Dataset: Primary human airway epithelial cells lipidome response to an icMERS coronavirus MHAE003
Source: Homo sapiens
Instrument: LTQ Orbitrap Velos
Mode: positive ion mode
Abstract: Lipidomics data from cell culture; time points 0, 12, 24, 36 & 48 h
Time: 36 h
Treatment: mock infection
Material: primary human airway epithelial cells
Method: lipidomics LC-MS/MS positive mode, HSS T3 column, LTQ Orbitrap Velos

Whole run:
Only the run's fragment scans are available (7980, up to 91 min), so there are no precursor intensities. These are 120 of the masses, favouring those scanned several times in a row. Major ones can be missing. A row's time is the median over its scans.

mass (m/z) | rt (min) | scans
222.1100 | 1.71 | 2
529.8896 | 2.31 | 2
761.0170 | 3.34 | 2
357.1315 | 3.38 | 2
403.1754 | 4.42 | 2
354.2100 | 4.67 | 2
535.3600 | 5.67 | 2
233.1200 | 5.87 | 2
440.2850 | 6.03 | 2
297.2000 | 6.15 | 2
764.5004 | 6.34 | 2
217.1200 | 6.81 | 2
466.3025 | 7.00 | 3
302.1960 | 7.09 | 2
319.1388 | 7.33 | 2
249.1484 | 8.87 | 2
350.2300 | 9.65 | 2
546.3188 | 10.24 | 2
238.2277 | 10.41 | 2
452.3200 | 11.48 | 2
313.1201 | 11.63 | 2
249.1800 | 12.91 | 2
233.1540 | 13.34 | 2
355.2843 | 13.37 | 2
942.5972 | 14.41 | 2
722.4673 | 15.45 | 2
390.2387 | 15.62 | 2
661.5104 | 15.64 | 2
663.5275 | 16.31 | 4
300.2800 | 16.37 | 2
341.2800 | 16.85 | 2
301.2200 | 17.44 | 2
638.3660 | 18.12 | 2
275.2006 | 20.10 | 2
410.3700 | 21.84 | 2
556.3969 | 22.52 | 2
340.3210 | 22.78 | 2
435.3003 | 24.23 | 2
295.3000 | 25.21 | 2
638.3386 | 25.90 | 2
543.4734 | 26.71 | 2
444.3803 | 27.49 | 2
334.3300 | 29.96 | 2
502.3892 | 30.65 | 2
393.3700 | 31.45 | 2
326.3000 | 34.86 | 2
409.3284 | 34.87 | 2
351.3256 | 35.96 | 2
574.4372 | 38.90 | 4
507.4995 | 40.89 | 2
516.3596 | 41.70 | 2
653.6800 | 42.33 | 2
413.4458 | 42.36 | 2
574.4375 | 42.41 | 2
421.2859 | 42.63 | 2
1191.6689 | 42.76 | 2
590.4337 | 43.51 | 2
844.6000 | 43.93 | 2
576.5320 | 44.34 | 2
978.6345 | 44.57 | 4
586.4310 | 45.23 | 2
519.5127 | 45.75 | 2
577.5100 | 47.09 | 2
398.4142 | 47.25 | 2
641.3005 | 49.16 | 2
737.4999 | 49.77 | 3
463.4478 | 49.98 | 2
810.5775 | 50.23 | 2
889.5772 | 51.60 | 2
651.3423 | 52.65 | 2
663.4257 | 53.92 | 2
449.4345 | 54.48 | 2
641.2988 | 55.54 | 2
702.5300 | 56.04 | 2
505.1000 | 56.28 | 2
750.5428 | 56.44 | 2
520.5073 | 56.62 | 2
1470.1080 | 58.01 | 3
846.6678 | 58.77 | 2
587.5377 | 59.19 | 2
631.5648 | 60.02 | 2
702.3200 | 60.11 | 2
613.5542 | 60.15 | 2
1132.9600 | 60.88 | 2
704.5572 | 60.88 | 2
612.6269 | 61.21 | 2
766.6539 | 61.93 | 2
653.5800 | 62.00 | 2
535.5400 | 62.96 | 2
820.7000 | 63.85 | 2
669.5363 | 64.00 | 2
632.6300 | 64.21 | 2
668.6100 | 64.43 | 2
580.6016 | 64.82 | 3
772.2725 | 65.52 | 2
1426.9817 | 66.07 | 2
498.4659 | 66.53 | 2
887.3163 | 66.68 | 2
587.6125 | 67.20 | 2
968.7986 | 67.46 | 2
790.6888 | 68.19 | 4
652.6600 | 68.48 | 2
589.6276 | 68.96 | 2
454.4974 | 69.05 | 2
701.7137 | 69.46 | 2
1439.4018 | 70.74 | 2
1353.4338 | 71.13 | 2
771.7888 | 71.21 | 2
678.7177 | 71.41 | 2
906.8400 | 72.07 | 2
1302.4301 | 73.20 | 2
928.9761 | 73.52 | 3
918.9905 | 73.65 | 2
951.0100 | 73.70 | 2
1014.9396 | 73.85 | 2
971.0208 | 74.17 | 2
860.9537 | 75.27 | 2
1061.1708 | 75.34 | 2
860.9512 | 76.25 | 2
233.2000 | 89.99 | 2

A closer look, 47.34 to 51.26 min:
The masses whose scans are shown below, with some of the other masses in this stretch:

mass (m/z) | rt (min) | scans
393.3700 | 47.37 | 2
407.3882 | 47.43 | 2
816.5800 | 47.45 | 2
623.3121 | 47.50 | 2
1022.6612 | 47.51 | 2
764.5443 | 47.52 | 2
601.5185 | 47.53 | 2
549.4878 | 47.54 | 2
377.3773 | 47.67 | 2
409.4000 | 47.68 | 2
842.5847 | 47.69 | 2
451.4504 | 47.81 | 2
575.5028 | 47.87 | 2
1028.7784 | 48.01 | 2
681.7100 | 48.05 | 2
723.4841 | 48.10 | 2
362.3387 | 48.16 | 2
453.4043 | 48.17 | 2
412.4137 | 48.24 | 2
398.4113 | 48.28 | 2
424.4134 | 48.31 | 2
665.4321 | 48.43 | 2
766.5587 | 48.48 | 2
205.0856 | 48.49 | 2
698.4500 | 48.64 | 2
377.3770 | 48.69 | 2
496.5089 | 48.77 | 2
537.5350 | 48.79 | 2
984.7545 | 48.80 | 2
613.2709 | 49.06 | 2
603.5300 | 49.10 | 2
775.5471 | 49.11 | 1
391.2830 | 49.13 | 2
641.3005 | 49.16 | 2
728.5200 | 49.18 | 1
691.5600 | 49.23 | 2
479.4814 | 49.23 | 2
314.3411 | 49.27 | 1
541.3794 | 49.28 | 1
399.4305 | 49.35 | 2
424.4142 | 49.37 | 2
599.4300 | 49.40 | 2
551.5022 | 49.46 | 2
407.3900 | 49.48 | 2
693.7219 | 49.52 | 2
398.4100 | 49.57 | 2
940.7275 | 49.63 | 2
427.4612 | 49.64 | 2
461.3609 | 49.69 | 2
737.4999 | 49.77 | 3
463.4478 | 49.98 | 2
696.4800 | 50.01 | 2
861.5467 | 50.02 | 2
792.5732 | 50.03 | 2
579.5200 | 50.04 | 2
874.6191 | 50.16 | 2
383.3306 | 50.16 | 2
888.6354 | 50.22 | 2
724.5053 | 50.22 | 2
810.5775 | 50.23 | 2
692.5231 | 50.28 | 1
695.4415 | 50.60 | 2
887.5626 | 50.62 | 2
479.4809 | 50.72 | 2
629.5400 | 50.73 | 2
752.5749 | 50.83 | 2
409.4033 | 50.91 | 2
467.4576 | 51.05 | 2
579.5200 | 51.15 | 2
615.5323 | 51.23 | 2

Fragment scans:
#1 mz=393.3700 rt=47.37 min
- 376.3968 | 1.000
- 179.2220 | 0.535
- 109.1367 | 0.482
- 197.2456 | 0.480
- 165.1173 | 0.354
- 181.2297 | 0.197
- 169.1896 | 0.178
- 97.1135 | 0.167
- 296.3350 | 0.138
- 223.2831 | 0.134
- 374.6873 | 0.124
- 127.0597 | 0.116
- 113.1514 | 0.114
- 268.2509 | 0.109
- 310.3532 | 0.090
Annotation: Ion formula probably C26H49O2+. This scan alone may not settle the call. Much of the strong signal is not assigned to this ion.

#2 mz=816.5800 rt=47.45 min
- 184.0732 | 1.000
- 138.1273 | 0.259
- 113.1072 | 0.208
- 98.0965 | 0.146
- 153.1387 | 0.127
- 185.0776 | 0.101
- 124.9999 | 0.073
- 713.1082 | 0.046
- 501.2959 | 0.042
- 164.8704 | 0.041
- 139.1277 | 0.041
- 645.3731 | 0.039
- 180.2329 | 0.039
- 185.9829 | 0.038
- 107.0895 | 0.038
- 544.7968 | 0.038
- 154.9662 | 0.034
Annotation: Fragments with one fitting formula: 153.1387 C9H17N2+, 138.1273 C9H16N+, 113.1072 C6H13N2+, 98.0965 C6H12N+. No formula scored well. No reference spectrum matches.

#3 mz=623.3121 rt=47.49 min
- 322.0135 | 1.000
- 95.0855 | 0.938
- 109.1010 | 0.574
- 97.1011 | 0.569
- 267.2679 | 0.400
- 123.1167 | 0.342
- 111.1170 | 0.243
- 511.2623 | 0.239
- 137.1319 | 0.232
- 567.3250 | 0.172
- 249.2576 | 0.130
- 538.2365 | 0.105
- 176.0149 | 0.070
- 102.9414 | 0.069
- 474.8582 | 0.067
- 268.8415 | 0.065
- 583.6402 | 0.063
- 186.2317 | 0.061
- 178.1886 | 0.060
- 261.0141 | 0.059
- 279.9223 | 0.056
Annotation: Fragments with one fitting formula: 137.1319 C10H17+, 123.1167 C9H15+, 111.1170 C8H15+, 109.1010 C8H13+, 97.1011 C7H13+, 95.0855 C7H11+. No formula scored well. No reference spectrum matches.

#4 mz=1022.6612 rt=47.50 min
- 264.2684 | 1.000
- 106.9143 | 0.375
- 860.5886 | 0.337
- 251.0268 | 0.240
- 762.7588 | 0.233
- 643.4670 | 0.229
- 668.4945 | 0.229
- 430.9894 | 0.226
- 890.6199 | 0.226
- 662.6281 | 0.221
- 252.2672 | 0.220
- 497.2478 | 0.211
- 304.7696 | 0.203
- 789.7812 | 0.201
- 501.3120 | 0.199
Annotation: Ion formula probably C52H96NO18+.
Ranked candidates for C52H95NO18 [M+H]+: 7% CCCCCCCCCCCCCCCCCCCCCC=CCCC=CC(O)C(COC1OC(CO)C(OC2OC(CO)C(OC3OC(CO)C(O)C(O)C3O)C(O)C2O)C(O)C1O)NC(=O)CCC; 5% CCCCCCC=CCCCCCCCC(=O)NC(COC1OC(CO)C(OC2OC(CO)C(OC3OC(CO)C(O)C(O)C3O)C(O)C2O)C(O)C1O)C(O)C=CCCCCCCCCCCCCC; 5% CCCCCCCCCCCCCCCCCC=CCCC=CC(O)C(COC1OC(CO)C(OC2OC(CO)C(OC3OC(CO)C(O)C(O)C3O)C(O)C2O)C(O)C1O)NC(=O)CCCCCCC; 5% CCCCCCCCCCCCCCCC=CCCC=CC(O)C(COC1OC(CO)C(OC2OC(CO)C(OC3OC(CO)C(O)C(O)C3O)C(O)C2O)C(O)C1O)NC(=O)CCCCCCCCC; 5% CCCCCCCCCCCCCCCCCCCCC=CCCC=CC(O)C(COC1OC(CO)C(OC2OC(CO)C(OC3OC(CO)C(O)C(O)C3O)C(O)C2O)C(O)C1O)NC(=O)CCCC; 73% none of these
Peaks: 890.6199 C47H88NO14+; 668.4945 C34H70NO11+; 643.4670 C35H65NO9+•; 501.3120 C37H41O+; 497.2478 C36H33O2+; 264.2684 C18H34N+; 252.2672 C17H34N+; 251.0268 C7H9NO9+•

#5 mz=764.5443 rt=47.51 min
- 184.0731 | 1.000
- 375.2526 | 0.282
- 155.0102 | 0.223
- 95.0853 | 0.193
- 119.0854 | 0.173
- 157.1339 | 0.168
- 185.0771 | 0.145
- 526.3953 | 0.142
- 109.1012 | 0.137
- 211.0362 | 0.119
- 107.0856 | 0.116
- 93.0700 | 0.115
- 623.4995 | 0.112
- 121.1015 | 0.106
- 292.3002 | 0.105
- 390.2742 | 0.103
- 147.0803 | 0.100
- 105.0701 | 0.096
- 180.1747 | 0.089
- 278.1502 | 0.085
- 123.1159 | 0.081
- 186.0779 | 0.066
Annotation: Ion formula probably C40H79NO10P+. This scan alone may not settle the call.
Peaks: 623.4995 C34H72O7P+; 390.2742 C20H41NO4P+; 375.2526 C23H35O4+; 292.3002 C20H38N+; 278.1502 C12H25NO4P+; 211.0362 C6H12O6P+; 184.0731 C5H15NO4P+; 180.1747 C12H22N+; 155.0102 C3H8O5P+; 147.0803 C10H11O+; 123.1159 C9H15+; 121.1015 C9H13+; 119.0854 C9H11+; 109.1012 C8H13+; 107.0856 C8H11+; 105.0701 C8H9+; 95.0853 C7H11+; 93.0700 C7H9+

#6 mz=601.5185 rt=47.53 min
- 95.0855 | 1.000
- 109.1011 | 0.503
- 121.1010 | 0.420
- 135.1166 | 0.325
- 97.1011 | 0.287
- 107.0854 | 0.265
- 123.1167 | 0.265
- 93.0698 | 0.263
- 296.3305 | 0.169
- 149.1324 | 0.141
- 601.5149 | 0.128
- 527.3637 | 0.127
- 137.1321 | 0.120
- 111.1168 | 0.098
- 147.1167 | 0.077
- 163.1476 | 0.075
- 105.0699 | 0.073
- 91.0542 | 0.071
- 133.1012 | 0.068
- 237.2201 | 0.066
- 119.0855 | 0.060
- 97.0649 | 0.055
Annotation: Ion C39H69O4+, likely [M+H-H2O]+ of C39H70O5; structure open.
Peaks: 601.5149 C39H69O4+ (precursor); 237.2201 C16H29O+; 163.1476 C12H19+; 149.1324 C11H17+; 147.1167 C11H15+; 137.1321 C10H17+; 135.1166 C10H15+; 133.1012 C10H13+; 123.1167 C9H15+; 121.1010 C9H13+; 119.0855 C9H11+; 111.1168 C8H15+; 109.1011 C8H13+; 107.0854 C8H11+; 105.0699 C8H9+; 97.1011 C7H13+; 97.0649 C6H9O+; 95.0855 C7H11+; 93.0698 C7H9+; 91.0542 C7H7+

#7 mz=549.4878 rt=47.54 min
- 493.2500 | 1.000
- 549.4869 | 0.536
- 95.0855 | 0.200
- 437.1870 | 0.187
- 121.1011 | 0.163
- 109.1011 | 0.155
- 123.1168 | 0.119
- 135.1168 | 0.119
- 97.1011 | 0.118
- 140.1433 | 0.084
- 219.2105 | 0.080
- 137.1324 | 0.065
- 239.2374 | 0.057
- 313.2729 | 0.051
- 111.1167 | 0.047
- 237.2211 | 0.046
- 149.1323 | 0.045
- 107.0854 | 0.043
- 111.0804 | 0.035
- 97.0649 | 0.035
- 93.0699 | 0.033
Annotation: Ion formula probably C35H65O4+.

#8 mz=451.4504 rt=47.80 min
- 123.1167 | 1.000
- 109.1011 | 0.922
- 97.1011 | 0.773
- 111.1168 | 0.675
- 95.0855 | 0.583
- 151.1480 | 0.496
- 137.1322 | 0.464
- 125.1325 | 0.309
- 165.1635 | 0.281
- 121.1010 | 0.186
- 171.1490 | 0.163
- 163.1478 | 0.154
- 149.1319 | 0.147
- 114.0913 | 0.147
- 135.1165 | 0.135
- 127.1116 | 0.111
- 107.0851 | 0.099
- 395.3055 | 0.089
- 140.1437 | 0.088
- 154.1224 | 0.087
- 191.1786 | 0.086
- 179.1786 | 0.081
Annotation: Fragments with one fitting formula: 165.1635 C12H21+, 163.1478 C12H19+, 151.1480 C11H19+, 149.1319 C11H17+, 140.1437 C9H18N+, 137.1322 C10H17+, 135.1165 C10H15+, 125.1325 C9H17+, 123.1167 C9H15+, 121.1010 C9H13+, 111.1168 C8H15+, 109.1011 C8H13+, 107.0851 C8H11+, 97.1011 C7H13+, 95.0855 C7H11+. No formula scored well. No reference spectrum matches.

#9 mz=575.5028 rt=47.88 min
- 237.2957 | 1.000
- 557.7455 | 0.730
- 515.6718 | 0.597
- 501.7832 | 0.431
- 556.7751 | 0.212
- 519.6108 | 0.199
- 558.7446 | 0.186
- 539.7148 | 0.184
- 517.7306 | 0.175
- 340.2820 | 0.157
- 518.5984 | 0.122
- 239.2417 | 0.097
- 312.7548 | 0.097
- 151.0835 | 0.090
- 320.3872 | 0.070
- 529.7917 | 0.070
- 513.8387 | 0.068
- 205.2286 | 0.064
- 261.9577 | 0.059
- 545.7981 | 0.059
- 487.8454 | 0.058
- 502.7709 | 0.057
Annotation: Reads as inorganic or metal-containing ion.

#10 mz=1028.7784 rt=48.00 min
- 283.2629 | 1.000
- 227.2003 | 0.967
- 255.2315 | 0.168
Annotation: Ion formula probably C54H110NO16+.
Ranked candidates for C54H106O16 [M+NH4]+: 21% CCCCCCCCCCCCCCCC(=O)OCCOCCOCCOCCOCCOCCOCCOCCOCCOCCOCCOCCOCCOC(=O)CCCCCCCCCCC (in silico); 79% none of these
Peaks: 283.2629 C18H35O2+; 255.2315 C16H31O2+; 227.2003 C14H27O2+

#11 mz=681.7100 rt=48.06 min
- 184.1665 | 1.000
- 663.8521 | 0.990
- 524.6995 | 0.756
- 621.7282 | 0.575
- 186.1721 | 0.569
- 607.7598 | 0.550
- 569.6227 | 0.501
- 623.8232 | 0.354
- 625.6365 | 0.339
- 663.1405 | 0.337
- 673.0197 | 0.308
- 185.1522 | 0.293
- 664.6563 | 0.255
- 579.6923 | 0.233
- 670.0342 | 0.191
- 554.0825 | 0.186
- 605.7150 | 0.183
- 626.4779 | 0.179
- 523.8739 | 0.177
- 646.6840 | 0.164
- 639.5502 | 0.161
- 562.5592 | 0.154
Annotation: Reads as inorganic or metal-containing ion.

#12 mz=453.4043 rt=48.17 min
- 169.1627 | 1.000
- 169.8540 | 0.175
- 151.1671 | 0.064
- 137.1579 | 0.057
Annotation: Ion formula C27H53N2O3+; adduct and structure open. This scan alone may not settle the call. Much of the strong signal is not assigned to this ion.

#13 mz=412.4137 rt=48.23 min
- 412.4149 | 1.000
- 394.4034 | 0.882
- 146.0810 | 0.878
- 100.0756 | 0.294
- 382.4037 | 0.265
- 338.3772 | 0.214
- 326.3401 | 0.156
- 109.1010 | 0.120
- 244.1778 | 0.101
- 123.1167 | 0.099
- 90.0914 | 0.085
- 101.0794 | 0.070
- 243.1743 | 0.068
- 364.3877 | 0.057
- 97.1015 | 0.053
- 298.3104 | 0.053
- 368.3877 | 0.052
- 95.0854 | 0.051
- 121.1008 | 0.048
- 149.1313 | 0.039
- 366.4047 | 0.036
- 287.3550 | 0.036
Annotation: Ion C26H54NO2+, likely [M+H]+ of C26H53NO2; structure open.
Peaks: 412.4149 C26H54NO2+ (precursor); 394.4034 C26H52NO+ (H2O lost); 382.4037 C25H52NO+ (CH2O lost); 368.3877 C24H50NO+ (C2H4O lost); 338.3772 C23H48N+ (C3H6O2 lost); 326.3401 C21H44NO+ (C5H10O lost); 298.3104 C19H40NO+; 123.1167 C9H15+; 121.1008 C9H13+; 109.1010 C8H13+; 100.0756 C5H10NO+; 97.1015 C7H13+; 95.0854 C7H11+; 90.0914 C4H12NO+

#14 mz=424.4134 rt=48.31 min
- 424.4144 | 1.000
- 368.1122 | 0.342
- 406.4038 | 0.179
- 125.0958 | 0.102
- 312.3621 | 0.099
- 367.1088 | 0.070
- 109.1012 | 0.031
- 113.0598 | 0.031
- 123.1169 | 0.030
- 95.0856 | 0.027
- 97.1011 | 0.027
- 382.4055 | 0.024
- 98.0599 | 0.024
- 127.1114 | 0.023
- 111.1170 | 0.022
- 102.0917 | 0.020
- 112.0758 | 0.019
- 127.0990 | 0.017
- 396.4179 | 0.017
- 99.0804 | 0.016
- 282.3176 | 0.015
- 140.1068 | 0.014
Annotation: Ion formula probably C27H54NO2+. This scan alone may not settle the call.

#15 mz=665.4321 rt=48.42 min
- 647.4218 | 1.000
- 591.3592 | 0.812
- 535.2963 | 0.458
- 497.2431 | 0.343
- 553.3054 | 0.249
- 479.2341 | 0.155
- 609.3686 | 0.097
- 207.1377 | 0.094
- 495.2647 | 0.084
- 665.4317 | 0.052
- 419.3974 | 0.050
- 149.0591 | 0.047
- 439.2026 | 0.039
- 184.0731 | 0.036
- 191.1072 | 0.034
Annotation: Mass differences fit H2O to 647.4218. Tentative formulas, best first: C43H57N2O4+, score 0.19. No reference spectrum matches.

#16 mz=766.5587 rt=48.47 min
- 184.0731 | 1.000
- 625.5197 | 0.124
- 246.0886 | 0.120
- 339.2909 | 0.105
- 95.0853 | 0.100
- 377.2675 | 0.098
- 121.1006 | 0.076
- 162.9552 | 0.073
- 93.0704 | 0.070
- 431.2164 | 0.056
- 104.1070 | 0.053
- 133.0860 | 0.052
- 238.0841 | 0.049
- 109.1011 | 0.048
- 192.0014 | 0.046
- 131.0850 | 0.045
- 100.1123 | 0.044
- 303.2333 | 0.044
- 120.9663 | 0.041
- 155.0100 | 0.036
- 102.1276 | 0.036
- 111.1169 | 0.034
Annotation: Ion formula probably C40H81NO10P+.
Peaks: 377.2675 C23H37O4+; 339.2909 C21H39O3+; 303.2333 C20H31O2+; 246.0886 C10H17NO4P+; 238.0841 C8H17NO5P+; 184.0731 C5H15NO4P+; 131.0850 C10H11+; 121.1006 C9H13+; 109.1011 C8H13+; 95.0853 C7H11+; 93.0704 C7H9+

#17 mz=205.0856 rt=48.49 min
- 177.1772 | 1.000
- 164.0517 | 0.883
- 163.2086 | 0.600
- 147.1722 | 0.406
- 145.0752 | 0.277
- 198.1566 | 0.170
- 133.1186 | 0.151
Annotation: Ion formula C12H13O3+; adduct and structure open. This scan alone may not settle the call. Much of the strong signal is not assigned to this ion.

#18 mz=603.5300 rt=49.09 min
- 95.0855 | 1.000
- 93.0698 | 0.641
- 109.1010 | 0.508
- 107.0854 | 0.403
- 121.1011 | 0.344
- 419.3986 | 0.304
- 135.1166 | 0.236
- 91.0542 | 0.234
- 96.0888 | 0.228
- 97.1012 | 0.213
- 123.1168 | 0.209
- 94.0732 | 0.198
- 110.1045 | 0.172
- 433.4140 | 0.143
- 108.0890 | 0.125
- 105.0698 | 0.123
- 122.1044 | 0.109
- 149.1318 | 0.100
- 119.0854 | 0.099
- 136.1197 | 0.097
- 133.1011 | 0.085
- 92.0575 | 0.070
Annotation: Fragments with one fitting formula: 149.1318 C11H17+, 135.1166 C10H15+, 133.1011 C10H13+, 123.1168 C9H15+, 121.1011 C9H13+, 119.0854 C9H11+, 109.1010 C8H13+, 107.0854 C8H11+, 105.0698 C8H9+, 97.1012 C7H13+, 95.0855 C7H11+, 93.0698 C7H9+, 91.0542 C7H7+. Tentative formulas, best first: C34H71N2O6+, score 0.12. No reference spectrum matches.

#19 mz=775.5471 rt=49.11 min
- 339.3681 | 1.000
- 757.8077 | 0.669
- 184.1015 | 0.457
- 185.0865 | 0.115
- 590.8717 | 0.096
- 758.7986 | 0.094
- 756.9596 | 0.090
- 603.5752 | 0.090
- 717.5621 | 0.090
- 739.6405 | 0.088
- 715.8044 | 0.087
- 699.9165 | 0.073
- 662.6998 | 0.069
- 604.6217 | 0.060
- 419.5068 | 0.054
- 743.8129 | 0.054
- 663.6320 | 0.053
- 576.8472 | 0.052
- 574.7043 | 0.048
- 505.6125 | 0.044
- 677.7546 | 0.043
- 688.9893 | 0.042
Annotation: Ion formula probably C42H80O10P+. This scan alone may not settle the call. Much of the strong signal is not assigned to this ion.

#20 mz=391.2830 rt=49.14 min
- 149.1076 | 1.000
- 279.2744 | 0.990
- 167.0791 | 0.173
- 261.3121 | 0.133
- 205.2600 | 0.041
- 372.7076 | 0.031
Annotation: Ion formula probably C24H39O4+. This scan alone may not settle the call. Much of the strong signal is not assigned to this ion.

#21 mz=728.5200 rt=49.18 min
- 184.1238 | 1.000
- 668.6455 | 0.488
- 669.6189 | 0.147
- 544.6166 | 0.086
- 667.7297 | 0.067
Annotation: Ion formula probably C40H75NO8P+. This scan alone may not settle the call.

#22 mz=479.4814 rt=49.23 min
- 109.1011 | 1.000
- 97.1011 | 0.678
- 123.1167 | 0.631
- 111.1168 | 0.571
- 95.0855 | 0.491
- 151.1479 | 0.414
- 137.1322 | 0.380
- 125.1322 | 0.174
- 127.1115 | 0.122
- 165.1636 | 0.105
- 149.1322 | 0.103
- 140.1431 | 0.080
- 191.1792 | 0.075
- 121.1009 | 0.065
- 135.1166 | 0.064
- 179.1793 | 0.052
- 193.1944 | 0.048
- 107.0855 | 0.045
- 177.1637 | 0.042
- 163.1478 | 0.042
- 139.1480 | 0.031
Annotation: Tentatively the lipid FA 32:1 (C32H62O2, [M+H]+). This scan alone may not settle the call.
Peaks: 193.1944 C14H25+; 191.1792 C14H23+; 179.1793 C13H23+; 177.1637 C13H21+; 165.1636 C12H21+; 163.1478 C12H19+; 151.1479 C11H19+; 149.1322 C11H17+; 137.1322 C10H17+; 135.1166 C10H15+; 127.1115 C8H15O+; 125.1322 C9H17+; 123.1167 C9H15+; 121.1009 C9H13+; 111.1168 C8H15+; 109.1011 C8H13+; 107.0855 C8H11+; 97.1011 C7H13+; 95.0855 C7H11+

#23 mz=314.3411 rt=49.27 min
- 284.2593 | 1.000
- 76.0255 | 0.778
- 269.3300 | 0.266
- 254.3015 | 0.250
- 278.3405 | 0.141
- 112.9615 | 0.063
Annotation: Ion formula probably C20H44NO+. Much of the strong signal is not assigned to this ion.

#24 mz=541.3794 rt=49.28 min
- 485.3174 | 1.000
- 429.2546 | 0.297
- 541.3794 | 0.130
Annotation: Ion formula probably C34H54O3P+.
Peaks: 541.3794 C34H54O3P+ (precursor); 485.3174 C30H46O3P+ (C4H8 lost); 429.2546 C26H38O3P+

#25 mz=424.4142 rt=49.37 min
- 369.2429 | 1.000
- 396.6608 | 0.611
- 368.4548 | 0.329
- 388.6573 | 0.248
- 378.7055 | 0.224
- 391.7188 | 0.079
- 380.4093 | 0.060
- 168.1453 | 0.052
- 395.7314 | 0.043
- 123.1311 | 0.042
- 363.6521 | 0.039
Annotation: Ion formula C27H54NO2+; adduct and structure open. This scan alone may not settle the call. Much of the strong signal is not assigned to this ion.

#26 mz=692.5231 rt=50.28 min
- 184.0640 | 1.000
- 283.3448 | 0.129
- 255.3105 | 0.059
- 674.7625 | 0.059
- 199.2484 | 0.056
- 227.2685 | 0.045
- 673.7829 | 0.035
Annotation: Ion formula probably C37H75NO8P+.

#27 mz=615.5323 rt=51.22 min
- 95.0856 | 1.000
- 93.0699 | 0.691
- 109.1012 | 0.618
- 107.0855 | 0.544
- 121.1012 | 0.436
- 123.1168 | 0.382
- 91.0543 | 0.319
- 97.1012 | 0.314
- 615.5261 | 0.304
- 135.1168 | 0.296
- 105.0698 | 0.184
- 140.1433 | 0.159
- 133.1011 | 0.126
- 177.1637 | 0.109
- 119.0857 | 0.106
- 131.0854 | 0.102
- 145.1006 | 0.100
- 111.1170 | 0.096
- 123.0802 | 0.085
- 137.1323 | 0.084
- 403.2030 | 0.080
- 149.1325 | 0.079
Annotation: Ion C40H71O4+, likely [M+H-H2O]+ of C40H72O5; structure open.
Peaks: 177.1637 C13H21+; 149.1325 C11H17+; 145.1006 C11H13+; 137.1323 C10H17+; 135.1168 C10H15+; 133.1011 C10H13+; 131.0854 C10H11+; 123.1168 C9H15+; 123.0802 C8H11O+; 121.1012 C9H13+; 119.0857 C9H11+; 111.1170 C8H15+; 109.1012 C8H13+; 107.0855 C8H11+; 105.0698 C8H9+; 97.1012 C7H13+; 95.0856 C7H11+; 93.0699 C7H9+; 91.0543 C7H7+

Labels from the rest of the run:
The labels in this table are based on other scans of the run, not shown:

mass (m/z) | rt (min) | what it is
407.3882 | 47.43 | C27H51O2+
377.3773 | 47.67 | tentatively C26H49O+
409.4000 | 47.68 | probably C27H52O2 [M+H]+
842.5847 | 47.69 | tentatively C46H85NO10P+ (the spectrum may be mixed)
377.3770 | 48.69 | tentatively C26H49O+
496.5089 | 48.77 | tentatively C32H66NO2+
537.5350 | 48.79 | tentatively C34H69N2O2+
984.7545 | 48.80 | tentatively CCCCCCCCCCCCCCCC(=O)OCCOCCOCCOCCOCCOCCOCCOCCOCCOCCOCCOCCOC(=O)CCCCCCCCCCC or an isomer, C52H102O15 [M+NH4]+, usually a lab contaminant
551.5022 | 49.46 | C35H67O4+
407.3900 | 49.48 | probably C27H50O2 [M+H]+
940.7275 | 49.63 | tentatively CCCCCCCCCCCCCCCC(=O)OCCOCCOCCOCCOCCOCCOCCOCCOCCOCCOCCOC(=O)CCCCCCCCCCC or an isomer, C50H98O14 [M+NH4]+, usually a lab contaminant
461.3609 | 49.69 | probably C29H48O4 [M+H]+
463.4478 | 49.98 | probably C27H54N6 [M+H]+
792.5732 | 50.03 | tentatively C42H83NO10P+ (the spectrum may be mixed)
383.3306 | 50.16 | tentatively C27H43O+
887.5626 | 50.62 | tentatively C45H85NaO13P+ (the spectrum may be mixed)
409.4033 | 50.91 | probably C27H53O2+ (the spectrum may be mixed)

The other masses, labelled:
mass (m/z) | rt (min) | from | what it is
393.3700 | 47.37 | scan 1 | tentatively C26H49O2+ (the spectrum may be mixed)
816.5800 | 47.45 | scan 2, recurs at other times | no label (perhaps background, or a peak's tail)
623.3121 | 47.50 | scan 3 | no label
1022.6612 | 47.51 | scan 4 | tentatively C52H96NO18+
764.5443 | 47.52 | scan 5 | tentatively C40H79NO10P+
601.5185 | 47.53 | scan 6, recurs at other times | probably C39H70O5 [M+H-H2O]+ (perhaps background, or a peak's tail)
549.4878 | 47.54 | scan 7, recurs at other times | tentatively C35H65O4+ (perhaps background, or a peak's tail)
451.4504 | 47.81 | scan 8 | no label
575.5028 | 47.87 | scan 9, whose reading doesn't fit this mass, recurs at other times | no label (perhaps background, or a peak's tail)
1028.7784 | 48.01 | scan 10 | tentatively C54H110NO16+
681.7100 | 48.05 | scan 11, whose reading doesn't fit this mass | no label
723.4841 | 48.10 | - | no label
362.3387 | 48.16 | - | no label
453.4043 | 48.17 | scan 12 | probably C27H53N2O3+ (the spectrum may be mixed)
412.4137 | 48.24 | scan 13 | probably C26H53NO2 [M+H]+
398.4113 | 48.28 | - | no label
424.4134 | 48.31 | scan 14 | tentatively C27H54NO2+
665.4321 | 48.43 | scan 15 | no label
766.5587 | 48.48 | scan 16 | tentatively C40H81NO10P+
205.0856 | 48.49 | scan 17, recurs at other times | probably C12H13O3+ (the spectrum may be mixed) (perhaps background, or a peak's tail)
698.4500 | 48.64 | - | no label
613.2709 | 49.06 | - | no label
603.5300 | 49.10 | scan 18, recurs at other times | no label (perhaps background, or a peak's tail)
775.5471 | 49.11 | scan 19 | tentatively C42H80O10P+ (the spectrum may be mixed)
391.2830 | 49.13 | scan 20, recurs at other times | tentatively C24H39O4+ (the spectrum may be mixed) (perhaps background, or a peak's tail)
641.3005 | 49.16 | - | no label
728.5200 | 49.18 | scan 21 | tentatively C40H75NO8P+
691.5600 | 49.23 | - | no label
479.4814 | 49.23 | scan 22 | tentatively FA 32:1, C32H62O2 [M+H]+
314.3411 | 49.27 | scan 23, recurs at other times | tentatively C20H44NO+ (the spectrum may be mixed) (perhaps background, or a peak's tail)
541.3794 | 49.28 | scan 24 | tentatively C34H54O3P+
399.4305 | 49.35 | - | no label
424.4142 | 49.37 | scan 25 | probably C27H54NO2+ (the spectrum may be mixed)
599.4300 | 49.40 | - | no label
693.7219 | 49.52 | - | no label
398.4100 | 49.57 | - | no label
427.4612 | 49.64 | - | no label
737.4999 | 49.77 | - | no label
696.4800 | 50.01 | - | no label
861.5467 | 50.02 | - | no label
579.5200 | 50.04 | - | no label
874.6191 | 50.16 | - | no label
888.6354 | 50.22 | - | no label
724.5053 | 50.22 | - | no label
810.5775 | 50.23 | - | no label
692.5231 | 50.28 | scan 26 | tentatively C37H75NO8P+
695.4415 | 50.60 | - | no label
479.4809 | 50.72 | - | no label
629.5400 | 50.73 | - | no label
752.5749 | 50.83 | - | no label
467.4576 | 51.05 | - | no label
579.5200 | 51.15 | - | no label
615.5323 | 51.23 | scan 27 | probably C40H72O5 [M+H-H2O]+